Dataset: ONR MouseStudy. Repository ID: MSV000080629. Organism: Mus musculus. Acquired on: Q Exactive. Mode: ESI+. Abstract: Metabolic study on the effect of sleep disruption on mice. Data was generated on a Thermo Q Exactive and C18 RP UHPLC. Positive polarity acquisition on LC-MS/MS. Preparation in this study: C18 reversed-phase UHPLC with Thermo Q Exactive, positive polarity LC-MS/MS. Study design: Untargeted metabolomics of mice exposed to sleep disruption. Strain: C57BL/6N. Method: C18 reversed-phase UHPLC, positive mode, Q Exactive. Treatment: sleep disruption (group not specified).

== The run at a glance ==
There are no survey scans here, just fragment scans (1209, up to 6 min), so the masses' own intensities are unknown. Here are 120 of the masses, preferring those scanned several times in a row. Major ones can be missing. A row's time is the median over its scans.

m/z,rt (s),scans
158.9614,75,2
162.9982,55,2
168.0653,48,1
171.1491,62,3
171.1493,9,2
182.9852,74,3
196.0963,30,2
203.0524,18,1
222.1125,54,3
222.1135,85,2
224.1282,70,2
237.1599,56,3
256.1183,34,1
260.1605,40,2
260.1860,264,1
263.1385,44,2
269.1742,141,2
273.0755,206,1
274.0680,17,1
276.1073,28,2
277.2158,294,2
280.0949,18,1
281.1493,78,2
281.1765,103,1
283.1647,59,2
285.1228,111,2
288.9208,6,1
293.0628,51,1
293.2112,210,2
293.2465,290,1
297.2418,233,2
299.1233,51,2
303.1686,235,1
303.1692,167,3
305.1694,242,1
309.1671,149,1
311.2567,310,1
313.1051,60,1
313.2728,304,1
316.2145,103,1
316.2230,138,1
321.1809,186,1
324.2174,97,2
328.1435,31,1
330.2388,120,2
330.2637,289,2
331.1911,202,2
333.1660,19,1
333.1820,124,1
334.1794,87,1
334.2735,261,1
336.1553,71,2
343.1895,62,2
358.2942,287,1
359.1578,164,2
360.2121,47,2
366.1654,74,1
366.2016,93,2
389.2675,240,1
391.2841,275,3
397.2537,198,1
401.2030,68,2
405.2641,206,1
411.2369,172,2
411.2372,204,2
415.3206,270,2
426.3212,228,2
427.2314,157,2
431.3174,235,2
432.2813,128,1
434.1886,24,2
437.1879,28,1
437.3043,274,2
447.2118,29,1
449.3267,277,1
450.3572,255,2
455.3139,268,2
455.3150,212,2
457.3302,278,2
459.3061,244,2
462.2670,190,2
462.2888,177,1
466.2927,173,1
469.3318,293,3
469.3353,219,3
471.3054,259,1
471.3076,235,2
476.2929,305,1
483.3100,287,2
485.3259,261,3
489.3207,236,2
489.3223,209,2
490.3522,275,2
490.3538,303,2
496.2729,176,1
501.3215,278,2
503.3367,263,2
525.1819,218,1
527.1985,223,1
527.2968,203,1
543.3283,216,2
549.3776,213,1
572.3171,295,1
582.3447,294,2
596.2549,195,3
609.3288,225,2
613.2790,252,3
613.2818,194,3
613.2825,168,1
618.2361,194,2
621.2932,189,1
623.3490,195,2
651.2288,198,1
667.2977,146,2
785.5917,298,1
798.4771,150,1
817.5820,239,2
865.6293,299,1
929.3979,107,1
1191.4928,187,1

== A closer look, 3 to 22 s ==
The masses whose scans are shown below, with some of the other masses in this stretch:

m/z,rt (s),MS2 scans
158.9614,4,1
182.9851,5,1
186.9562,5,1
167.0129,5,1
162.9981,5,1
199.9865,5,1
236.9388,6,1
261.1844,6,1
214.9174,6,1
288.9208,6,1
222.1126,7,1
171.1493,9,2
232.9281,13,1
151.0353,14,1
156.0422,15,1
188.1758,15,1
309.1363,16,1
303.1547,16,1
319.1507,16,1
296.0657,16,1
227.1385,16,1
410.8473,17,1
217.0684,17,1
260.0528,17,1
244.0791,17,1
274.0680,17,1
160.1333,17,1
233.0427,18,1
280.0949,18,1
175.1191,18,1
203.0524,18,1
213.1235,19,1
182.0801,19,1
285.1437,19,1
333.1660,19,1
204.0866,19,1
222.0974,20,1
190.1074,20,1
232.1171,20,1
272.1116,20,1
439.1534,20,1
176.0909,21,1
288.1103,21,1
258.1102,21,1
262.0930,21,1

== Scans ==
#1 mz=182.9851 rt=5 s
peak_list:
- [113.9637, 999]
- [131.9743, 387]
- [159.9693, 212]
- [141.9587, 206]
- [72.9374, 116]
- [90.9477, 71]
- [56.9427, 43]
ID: Likely inorganic or metal-containing ion. Estimated probability 0.80.

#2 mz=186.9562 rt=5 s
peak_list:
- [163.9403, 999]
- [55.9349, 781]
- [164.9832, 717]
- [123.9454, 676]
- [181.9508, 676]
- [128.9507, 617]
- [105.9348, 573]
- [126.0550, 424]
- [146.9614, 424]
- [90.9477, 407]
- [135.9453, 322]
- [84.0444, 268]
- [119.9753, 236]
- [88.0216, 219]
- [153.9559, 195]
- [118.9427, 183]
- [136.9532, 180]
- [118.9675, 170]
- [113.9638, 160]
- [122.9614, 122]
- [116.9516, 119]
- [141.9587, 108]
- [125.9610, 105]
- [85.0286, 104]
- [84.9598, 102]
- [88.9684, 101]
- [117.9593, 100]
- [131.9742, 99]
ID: Likely inorganic or metal-containing ion. Estimated probability 0.80.

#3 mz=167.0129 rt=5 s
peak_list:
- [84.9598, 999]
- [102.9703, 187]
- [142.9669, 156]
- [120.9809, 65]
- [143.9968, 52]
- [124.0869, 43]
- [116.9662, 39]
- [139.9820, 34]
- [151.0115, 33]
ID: Reads as calcium adduct ion (CaC5H7N2O2+). Estimated probability 0.86.

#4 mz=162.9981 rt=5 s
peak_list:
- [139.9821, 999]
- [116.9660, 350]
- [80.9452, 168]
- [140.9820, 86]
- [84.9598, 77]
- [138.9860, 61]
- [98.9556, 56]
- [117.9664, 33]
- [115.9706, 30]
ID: Likely inorganic or metal-containing ion. Estimated probability 0.80.

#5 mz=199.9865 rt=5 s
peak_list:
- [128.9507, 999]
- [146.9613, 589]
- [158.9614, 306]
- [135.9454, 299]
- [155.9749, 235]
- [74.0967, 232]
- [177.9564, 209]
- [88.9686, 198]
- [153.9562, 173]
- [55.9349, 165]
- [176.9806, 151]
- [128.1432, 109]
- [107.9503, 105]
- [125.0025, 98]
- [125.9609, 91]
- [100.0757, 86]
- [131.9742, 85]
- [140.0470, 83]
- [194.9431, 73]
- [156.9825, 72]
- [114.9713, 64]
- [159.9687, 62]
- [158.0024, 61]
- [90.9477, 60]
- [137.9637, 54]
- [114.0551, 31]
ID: Likely inorganic or metal-containing ion. Estimated probability 0.80.

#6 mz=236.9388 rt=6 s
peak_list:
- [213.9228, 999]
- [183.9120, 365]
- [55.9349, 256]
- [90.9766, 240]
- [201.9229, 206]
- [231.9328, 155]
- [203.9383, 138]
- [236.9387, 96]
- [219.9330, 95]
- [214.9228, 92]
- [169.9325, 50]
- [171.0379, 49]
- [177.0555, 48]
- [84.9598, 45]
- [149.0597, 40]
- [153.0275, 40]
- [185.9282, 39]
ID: Likely inorganic or metal-containing ion. Estimated probability 0.80.

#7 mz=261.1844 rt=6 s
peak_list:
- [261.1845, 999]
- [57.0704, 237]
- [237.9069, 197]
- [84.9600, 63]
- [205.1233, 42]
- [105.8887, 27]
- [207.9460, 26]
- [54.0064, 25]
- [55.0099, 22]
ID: Best ion formula, uncertain: C17H25O2+. This scan alone may not settle the call.

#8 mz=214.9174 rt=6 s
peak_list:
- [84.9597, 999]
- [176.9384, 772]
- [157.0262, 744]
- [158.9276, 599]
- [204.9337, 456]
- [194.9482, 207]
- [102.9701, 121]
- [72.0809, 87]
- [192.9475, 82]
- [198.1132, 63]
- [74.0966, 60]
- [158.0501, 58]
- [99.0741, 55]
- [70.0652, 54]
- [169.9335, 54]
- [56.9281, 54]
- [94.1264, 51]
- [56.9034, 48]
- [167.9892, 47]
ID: Likely inorganic or metal-containing ion. Estimated probability 0.80.

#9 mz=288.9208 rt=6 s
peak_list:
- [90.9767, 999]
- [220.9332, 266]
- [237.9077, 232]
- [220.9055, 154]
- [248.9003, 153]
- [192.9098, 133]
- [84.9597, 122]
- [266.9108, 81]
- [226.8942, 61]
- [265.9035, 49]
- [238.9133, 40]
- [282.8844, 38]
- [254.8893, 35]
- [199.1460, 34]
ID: Likely inorganic or metal-containing ion. Estimated probability 0.80.

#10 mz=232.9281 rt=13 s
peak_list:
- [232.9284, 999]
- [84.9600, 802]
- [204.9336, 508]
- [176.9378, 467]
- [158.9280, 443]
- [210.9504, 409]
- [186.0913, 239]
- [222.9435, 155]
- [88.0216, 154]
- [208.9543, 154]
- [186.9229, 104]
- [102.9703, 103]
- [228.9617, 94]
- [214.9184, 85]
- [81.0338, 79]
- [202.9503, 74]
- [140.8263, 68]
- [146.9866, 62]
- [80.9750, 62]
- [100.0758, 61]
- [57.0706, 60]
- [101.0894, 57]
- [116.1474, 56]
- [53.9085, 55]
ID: Likely inorganic or metal-containing ion. Estimated probability 0.80.

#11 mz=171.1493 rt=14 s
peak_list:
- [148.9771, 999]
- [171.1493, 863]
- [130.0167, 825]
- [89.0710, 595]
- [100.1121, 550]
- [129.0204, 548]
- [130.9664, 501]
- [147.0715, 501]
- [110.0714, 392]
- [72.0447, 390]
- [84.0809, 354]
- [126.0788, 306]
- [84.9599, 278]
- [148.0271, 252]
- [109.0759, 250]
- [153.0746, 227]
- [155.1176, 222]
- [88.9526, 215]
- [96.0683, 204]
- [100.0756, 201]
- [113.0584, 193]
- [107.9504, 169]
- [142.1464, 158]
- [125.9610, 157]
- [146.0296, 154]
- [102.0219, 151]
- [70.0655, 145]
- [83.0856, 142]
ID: Best ion formula, uncertain: C9H19N2O+. This scan alone may not settle the call. Some main peaks are unassigned, so the spectrum may be mixed.

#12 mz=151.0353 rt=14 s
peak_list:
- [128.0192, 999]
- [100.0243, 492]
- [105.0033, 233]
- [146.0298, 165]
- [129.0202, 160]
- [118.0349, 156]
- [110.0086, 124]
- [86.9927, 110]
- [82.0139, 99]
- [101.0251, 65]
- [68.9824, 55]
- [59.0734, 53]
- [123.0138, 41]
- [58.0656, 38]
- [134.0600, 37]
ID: Reads as magnesium adduct ion (MgC5H7N2O2+). Estimated probability 0.79.

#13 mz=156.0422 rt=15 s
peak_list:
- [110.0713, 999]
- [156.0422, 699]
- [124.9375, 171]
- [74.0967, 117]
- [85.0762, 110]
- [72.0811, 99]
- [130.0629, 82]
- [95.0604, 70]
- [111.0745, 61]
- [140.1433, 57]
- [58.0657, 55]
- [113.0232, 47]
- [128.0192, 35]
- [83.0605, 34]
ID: Best ion formula, uncertain: C3H11NO4P+. This spectrum alone may not be enough to confirm it. Some main peaks are unassigned, so the spectrum may be mixed.

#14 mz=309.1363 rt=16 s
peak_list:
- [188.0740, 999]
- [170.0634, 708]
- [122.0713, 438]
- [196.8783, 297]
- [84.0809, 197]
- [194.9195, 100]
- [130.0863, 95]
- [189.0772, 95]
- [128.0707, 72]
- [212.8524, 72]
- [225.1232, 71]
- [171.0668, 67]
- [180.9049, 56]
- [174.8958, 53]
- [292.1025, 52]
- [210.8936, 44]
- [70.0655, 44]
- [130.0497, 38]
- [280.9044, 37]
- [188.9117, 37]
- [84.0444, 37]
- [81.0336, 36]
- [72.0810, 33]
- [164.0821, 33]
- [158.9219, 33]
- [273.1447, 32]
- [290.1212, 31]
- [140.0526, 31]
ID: Likely Cc1ncc(C[n+]2c(CCO)sc(CCO)c2C)c(N)n1 (C14H21N4O2S, [M]+). Estimated probability 0.72.
Peaks: m/z 70.0655 C4H8N+; m/z 84.0809 C5H10N+; m/z 122.0713 C6H8N3+ (*Cc1cnc(C)nc1N); m/z 128.0707 C6H10NO2+ (C8H11N3S lost); m/z 130.0863 C6H12NO2+ (C8H9N3S lost); m/z 170.0634 C8H12NOS+ (C6H9N3O lost); m/z 188.0740 C8H14NO2S+ (C6H7N3 lost)
Ranked candidates for C14H21N4O2S [M]+: Cc1ncc(C[n+]2c(CCO)sc(CCO)c2C)c(N)n1 72%; other 28%

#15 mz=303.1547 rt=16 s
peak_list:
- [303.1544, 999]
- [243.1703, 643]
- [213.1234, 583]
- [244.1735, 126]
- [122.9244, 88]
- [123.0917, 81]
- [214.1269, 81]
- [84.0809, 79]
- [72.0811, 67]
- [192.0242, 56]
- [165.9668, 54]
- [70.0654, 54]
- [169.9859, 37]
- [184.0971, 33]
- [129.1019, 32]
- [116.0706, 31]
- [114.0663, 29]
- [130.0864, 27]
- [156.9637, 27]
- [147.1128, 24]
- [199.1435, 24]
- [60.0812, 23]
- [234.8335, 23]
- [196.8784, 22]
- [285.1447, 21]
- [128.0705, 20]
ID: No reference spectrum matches. Candidate ion formulas, none certain: C13H23N2O6+, score 0.77. Top candidate: [M+H]+ of C13H22N2O6. Under C13H23N2O6+: peaks explained: 213.1234 C10H17N2O3+, 184.0971 C9H14NO3+, 130.0864 C6H12NO2+, 129.1019 C6H13N2O+, 123.0917 C7H11N2+, 116.0706 C5H10NO2+, 84.0809 C5H10N+, 72.0811 C4H10N+, 70.0654 C4H8N+. Mass differences fit C6H12O6 to 123.0917.

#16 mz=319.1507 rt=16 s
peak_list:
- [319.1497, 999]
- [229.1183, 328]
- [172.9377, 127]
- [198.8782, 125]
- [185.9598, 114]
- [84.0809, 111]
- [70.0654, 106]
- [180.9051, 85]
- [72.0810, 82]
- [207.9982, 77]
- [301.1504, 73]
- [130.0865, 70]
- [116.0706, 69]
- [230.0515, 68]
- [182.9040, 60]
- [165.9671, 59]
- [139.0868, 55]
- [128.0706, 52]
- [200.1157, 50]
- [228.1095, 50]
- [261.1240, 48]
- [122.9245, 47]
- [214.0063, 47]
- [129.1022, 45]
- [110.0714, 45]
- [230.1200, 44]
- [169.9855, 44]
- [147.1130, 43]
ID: Best ion formula, uncertain: C13H23N2O7+. This scan alone may not settle the call. Estimated probability 0.60.
Peaks: m/z 70.0654 C4H8N+; m/z 72.0810 C4H10N+; m/z 84.0809 C5H10N+; m/z 116.0706 C5H10NO2+; m/z 128.0706 C6H10NO2+ (C7H13NO5 lost); m/z 129.1022 C6H13N2O+ (C7H10O6 lost); m/z 130.0865 C6H12NO2+ (C7H11NO5 lost); m/z 139.0868 C7H11N2O+ (C6H12O6 lost); m/z 147.1130 C6H15N2O2+ (C7H8O5 lost); m/z 228.1095 C10H16N2O4+•; m/z 229.1183 C10H17N2O4+ (C3H6O3 lost); m/z 319.1497 C13H23N2O7+ precursor

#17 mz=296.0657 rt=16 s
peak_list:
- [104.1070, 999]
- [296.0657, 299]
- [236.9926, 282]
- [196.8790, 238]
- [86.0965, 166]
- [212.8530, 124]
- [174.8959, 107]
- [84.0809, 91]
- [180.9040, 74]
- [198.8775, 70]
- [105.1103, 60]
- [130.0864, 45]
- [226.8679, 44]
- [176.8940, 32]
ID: Tentatively Glycero-3-phosphocholine, C[N+](C)(C)CCOP(=O)([O-])OCC(O)CO (C8H20NO6P, [M+K]+). Estimated probability 0.62.
Peaks: m/z 84.0809 C5H10N+; m/z 86.0965 C5H12N+; m/z 104.1070 C5H14NO+ (C3H6KO5P lost); m/z 130.0864 C6H12NO2+; m/z 236.9926 C5H11KO6P+ (C3H9N lost); m/z 296.0657 C8H20KNO6P+ precursor
Ranked candidates for C8H20NO6P [M+K]+: Glycero-3-phosphocholine, C[N+](C)(C)CCOP(=O)([O-])OCC(O)CO 62%; other 38%

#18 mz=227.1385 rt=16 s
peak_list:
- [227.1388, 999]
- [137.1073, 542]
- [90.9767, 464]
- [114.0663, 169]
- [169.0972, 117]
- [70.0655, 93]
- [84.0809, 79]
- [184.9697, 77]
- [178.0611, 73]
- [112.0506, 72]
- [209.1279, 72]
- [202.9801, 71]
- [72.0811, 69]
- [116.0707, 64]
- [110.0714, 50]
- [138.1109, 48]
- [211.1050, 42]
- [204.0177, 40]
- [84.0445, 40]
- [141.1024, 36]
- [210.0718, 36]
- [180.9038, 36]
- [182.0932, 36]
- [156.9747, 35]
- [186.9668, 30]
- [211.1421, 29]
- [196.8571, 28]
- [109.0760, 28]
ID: Likely formula C11H18N2O3 ([M+H]+, ion C11H19N2O3+). Estimated probability 0.91. Class: Carboxylic acids and derivatives. This scan alone may not settle the call.
Peaks: m/z 70.0655 C4H8N+ (C7H11NO3 lost); m/z 72.0811 C4H10N+ (C7H9NO3 lost); m/z 84.0445 C4H6NO+ (C7H13NO2 lost); m/z 84.0809 C5H10N+ (C6H9NO3 lost); m/z 109.0760 C6H9N2+ (C5H10O3 lost); m/z 116.0707 C5H10NO2+ (C6H9NO lost); m/z 137.1073 C8H13N2+ (C3H6O3 lost); m/z 141.1024 C7H13N2O+ (C4H6O2 lost); m/z 169.0972 C8H13N2O2+ (C3H6O lost); m/z 209.1279 C11H17N2O2+ (H2O lost); m/z 227.1388 C11H19N2O3+ precursor
Ranked candidates for C11H18N2O3 [M+H]+: 1-(piperidine-2-carbonyl)pyrrolidine-2-carboxylic acid, O=C(O)C1CCCN1C(=O)C1CCCCN1 18%; other 82%

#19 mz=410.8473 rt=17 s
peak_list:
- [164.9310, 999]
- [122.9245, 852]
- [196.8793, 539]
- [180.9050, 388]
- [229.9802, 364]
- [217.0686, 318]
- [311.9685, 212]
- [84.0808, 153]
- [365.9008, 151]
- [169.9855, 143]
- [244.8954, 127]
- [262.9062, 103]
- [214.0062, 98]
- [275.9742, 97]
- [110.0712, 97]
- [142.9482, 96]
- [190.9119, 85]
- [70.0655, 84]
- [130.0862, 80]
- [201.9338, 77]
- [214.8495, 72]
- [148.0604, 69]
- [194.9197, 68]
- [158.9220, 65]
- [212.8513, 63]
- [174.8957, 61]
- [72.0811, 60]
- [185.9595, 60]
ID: Likely inorganic or metal-containing ion. Estimated probability 0.80.

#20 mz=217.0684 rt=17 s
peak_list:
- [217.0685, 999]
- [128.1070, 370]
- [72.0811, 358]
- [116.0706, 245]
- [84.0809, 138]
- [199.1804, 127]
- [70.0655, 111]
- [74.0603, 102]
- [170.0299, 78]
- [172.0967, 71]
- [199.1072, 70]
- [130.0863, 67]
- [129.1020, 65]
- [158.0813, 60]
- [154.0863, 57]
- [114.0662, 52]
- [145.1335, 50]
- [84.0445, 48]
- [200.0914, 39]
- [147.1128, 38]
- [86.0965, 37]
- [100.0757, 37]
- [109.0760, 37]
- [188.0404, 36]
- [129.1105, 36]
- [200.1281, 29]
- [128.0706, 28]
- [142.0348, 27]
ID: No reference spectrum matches. Formula: undetermined. Low-mass fragments fit 109.0760 C6H9N2+, 84.0445 C4H6NO+, 74.0603 C3H8NO+, 70.0655 C4H8N+.

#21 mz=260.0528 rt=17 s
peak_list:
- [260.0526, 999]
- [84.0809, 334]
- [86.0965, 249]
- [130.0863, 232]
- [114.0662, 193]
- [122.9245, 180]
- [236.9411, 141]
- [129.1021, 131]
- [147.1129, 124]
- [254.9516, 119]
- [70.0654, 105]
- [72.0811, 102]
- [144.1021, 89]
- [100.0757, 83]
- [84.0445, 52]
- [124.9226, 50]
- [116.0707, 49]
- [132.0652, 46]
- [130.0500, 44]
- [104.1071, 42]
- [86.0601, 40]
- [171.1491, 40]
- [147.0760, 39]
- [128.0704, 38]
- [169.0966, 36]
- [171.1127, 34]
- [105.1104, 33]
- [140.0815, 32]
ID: [M+K]+ of C8H15NO6; a weak lead is N-acetylglucosamine, CC(=O)NC1C(O)OC(CO)C(O)C1O or something close to it. This ion alone may not settle the call. Estimated probability 0.54.
Peaks: m/z 70.0654 C4H8N+ (C4H7KO6 lost); m/z 72.0811 C4H10N+ (C4H5KO6 lost); m/z 84.0445 C4H6NO+ (C4H9KO5 lost); m/z 84.0809 C5H10N+ (C3H5KO6 lost); m/z 86.0601 C4H8NO+ (C4H7KO5 lost); m/z 86.0965 C5H12N+ (C3H3KO6 lost); m/z 100.0757 C5H10NO+ (C3H5KO5 lost); m/z 104.1071 C5H14NO+ (C3HKO5 lost); m/z 128.0704 C6H10NO2+ (C2H5KO4 lost); m/z 130.0500 C5H8NO3+ (C3H7KO3 lost); m/z 130.0863 C6H12NO2+ (C2H3KO4 lost); m/z 132.0652 C5H10NO3+ (C3H5KO3 lost); m/z 260.0526 C8H15KNO6+ precursor

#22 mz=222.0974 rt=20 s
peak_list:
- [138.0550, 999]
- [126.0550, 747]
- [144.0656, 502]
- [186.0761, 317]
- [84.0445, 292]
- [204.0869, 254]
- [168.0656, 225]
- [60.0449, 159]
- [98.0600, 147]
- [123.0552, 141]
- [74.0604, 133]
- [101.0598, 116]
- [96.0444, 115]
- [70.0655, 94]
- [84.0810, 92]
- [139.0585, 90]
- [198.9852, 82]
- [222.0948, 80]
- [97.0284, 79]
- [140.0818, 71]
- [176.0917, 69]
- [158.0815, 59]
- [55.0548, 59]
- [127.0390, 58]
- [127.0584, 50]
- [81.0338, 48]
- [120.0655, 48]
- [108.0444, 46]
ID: Appears at about the same time as scan 21, and the two masses fit one molecule, C8H15NO6, as [M+K]+ there and [M+H]+ here. Likely N-acetylglucosamine, CC(=O)NC1C(O)OC(CO)C(O)C1O or a close isomer (C8H15NO6, [M+H]+). Estimated probability 0.73. Class: Organooxygen compounds.
Peaks: m/z 55.0548 C4H7+ (C4H9NO6 lost); m/z 60.0449 C2H6NO+ (C6H10O5 lost); m/z 70.0655 C4H8N+ (C4H8O6 lost); m/z 74.0604 C3H8NO+ (C5H8O5 lost); m/z 81.0338 C5H5O+; m/z 84.0445 C4H6NO+ (C4H10O5 lost); m/z 84.0810 C5H10N+ (C3H6O6 lost); m/z 96.0444 C5H6NO+; m/z 97.0284 C5H5O2+; m/z 98.0600 C5H8NO+ (C3H8O5 lost); m/z 101.0598 C5H9O2+ (C3H7NO4 lost); m/z 108.0444 C6H6NO+; m/z 120.0655 C4H10NO3+ (C4H6O3 lost); m/z 126.0550 C6H8NO2+; m/z 127.0390 C6H7O3+; m/z 138.0550 C7H8NO2+; m/z 144.0656 C6H10NO3+ (C2H6O3 lost); m/z 158.0815 C7H12NO3+ (CH2O2 + H2O lost); m/z 168.0656 C8H10NO3+ (3 H2O lost); m/z 176.0917 C7H14NO4+ (CH2O2 lost); m/z 186.0761 C8H12NO4+ (2 H2O lost); m/z 204.0869 C8H14NO5+ (H2O lost); m/z 222.0948 C8H16NO6+ precursor

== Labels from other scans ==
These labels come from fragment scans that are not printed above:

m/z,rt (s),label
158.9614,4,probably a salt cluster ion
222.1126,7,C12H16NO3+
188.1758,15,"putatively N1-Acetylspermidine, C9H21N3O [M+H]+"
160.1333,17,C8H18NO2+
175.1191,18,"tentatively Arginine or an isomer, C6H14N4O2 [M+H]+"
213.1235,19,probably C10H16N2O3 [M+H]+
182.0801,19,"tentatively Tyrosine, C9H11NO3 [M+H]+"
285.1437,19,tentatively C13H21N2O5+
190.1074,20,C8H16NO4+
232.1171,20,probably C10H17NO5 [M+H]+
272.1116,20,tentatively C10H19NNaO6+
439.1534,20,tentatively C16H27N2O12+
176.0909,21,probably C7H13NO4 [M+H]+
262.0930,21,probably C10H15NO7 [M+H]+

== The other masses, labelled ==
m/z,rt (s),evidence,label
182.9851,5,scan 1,probably an inorganic or metal-containing ion
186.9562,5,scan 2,probably an inorganic or metal-containing ion
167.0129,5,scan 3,probably a calcium adduct ion
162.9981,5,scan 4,probably an inorganic or metal-containing ion
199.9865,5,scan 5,probably an inorganic or metal-containing ion
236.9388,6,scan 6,probably an inorganic or metal-containing ion
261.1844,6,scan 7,tentatively C17H25O2+
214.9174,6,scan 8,probably an inorganic or metal-containing ion
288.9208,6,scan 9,probably an inorganic or metal-containing ion
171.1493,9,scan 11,tentatively C9H19N2O+ (the spectrum may be mixed)
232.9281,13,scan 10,probably an inorganic or metal-containing ion
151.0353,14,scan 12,probably a magnesium adduct ion
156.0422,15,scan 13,tentatively C3H11NO4P+ (the spectrum may be mixed)
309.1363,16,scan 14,"likely Cc1ncc(C[n+]2c(CCO)sc(CCO)c2C)c(N)n1, C14H21N4O2S [M]+"
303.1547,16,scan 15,not assigned
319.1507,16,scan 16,tentatively C13H23N2O7+
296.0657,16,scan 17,"tentatively Glycero-3-phosphocholine, C8H20NO6P [M+K]+"
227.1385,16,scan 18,probably C11H18N2O3 [M+H]+
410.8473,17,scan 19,probably an inorganic or metal-containing ion
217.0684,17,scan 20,not assigned
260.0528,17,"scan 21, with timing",probably [M+K]+ of the molecule that gives 222.0974 (likely N-acetylglucosamine or an isomer)
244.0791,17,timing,probably [M+Na]+ of the molecule that gives 222.0974 (likely N-acetylglucosamine or an isomer)
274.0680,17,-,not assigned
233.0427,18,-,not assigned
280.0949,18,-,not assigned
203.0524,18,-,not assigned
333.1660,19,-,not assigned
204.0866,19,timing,probably [M+H-H2O]+ of the molecule that gives 222.0974 (likely N-acetylglucosamine or an isomer)
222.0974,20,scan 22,"likely N-acetylglucosamine or an isomer, C8H15NO6 [M+H]+"
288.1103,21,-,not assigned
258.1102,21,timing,probably [M+H]+ of the molecule that gives 296.0657 (tentatively Glycero-3-phosphocholine)

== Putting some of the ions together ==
- At 16 s, 2 masses probably come from one molecule, tentatively Glycero-3-phosphocholine (C8H20NO6P): 296.0657 [M+K]+ and 258.1102 [M+H]+.
- At 20 s, 4 masses probably come from one molecule, likely N-acetylglucosamine or an isomer (C8H15NO6): 222.0974 [M+H]+, 244.0791 [M+Na]+, 260.0528 [M+K]+ and 204.0866 [M+H-H2O]+.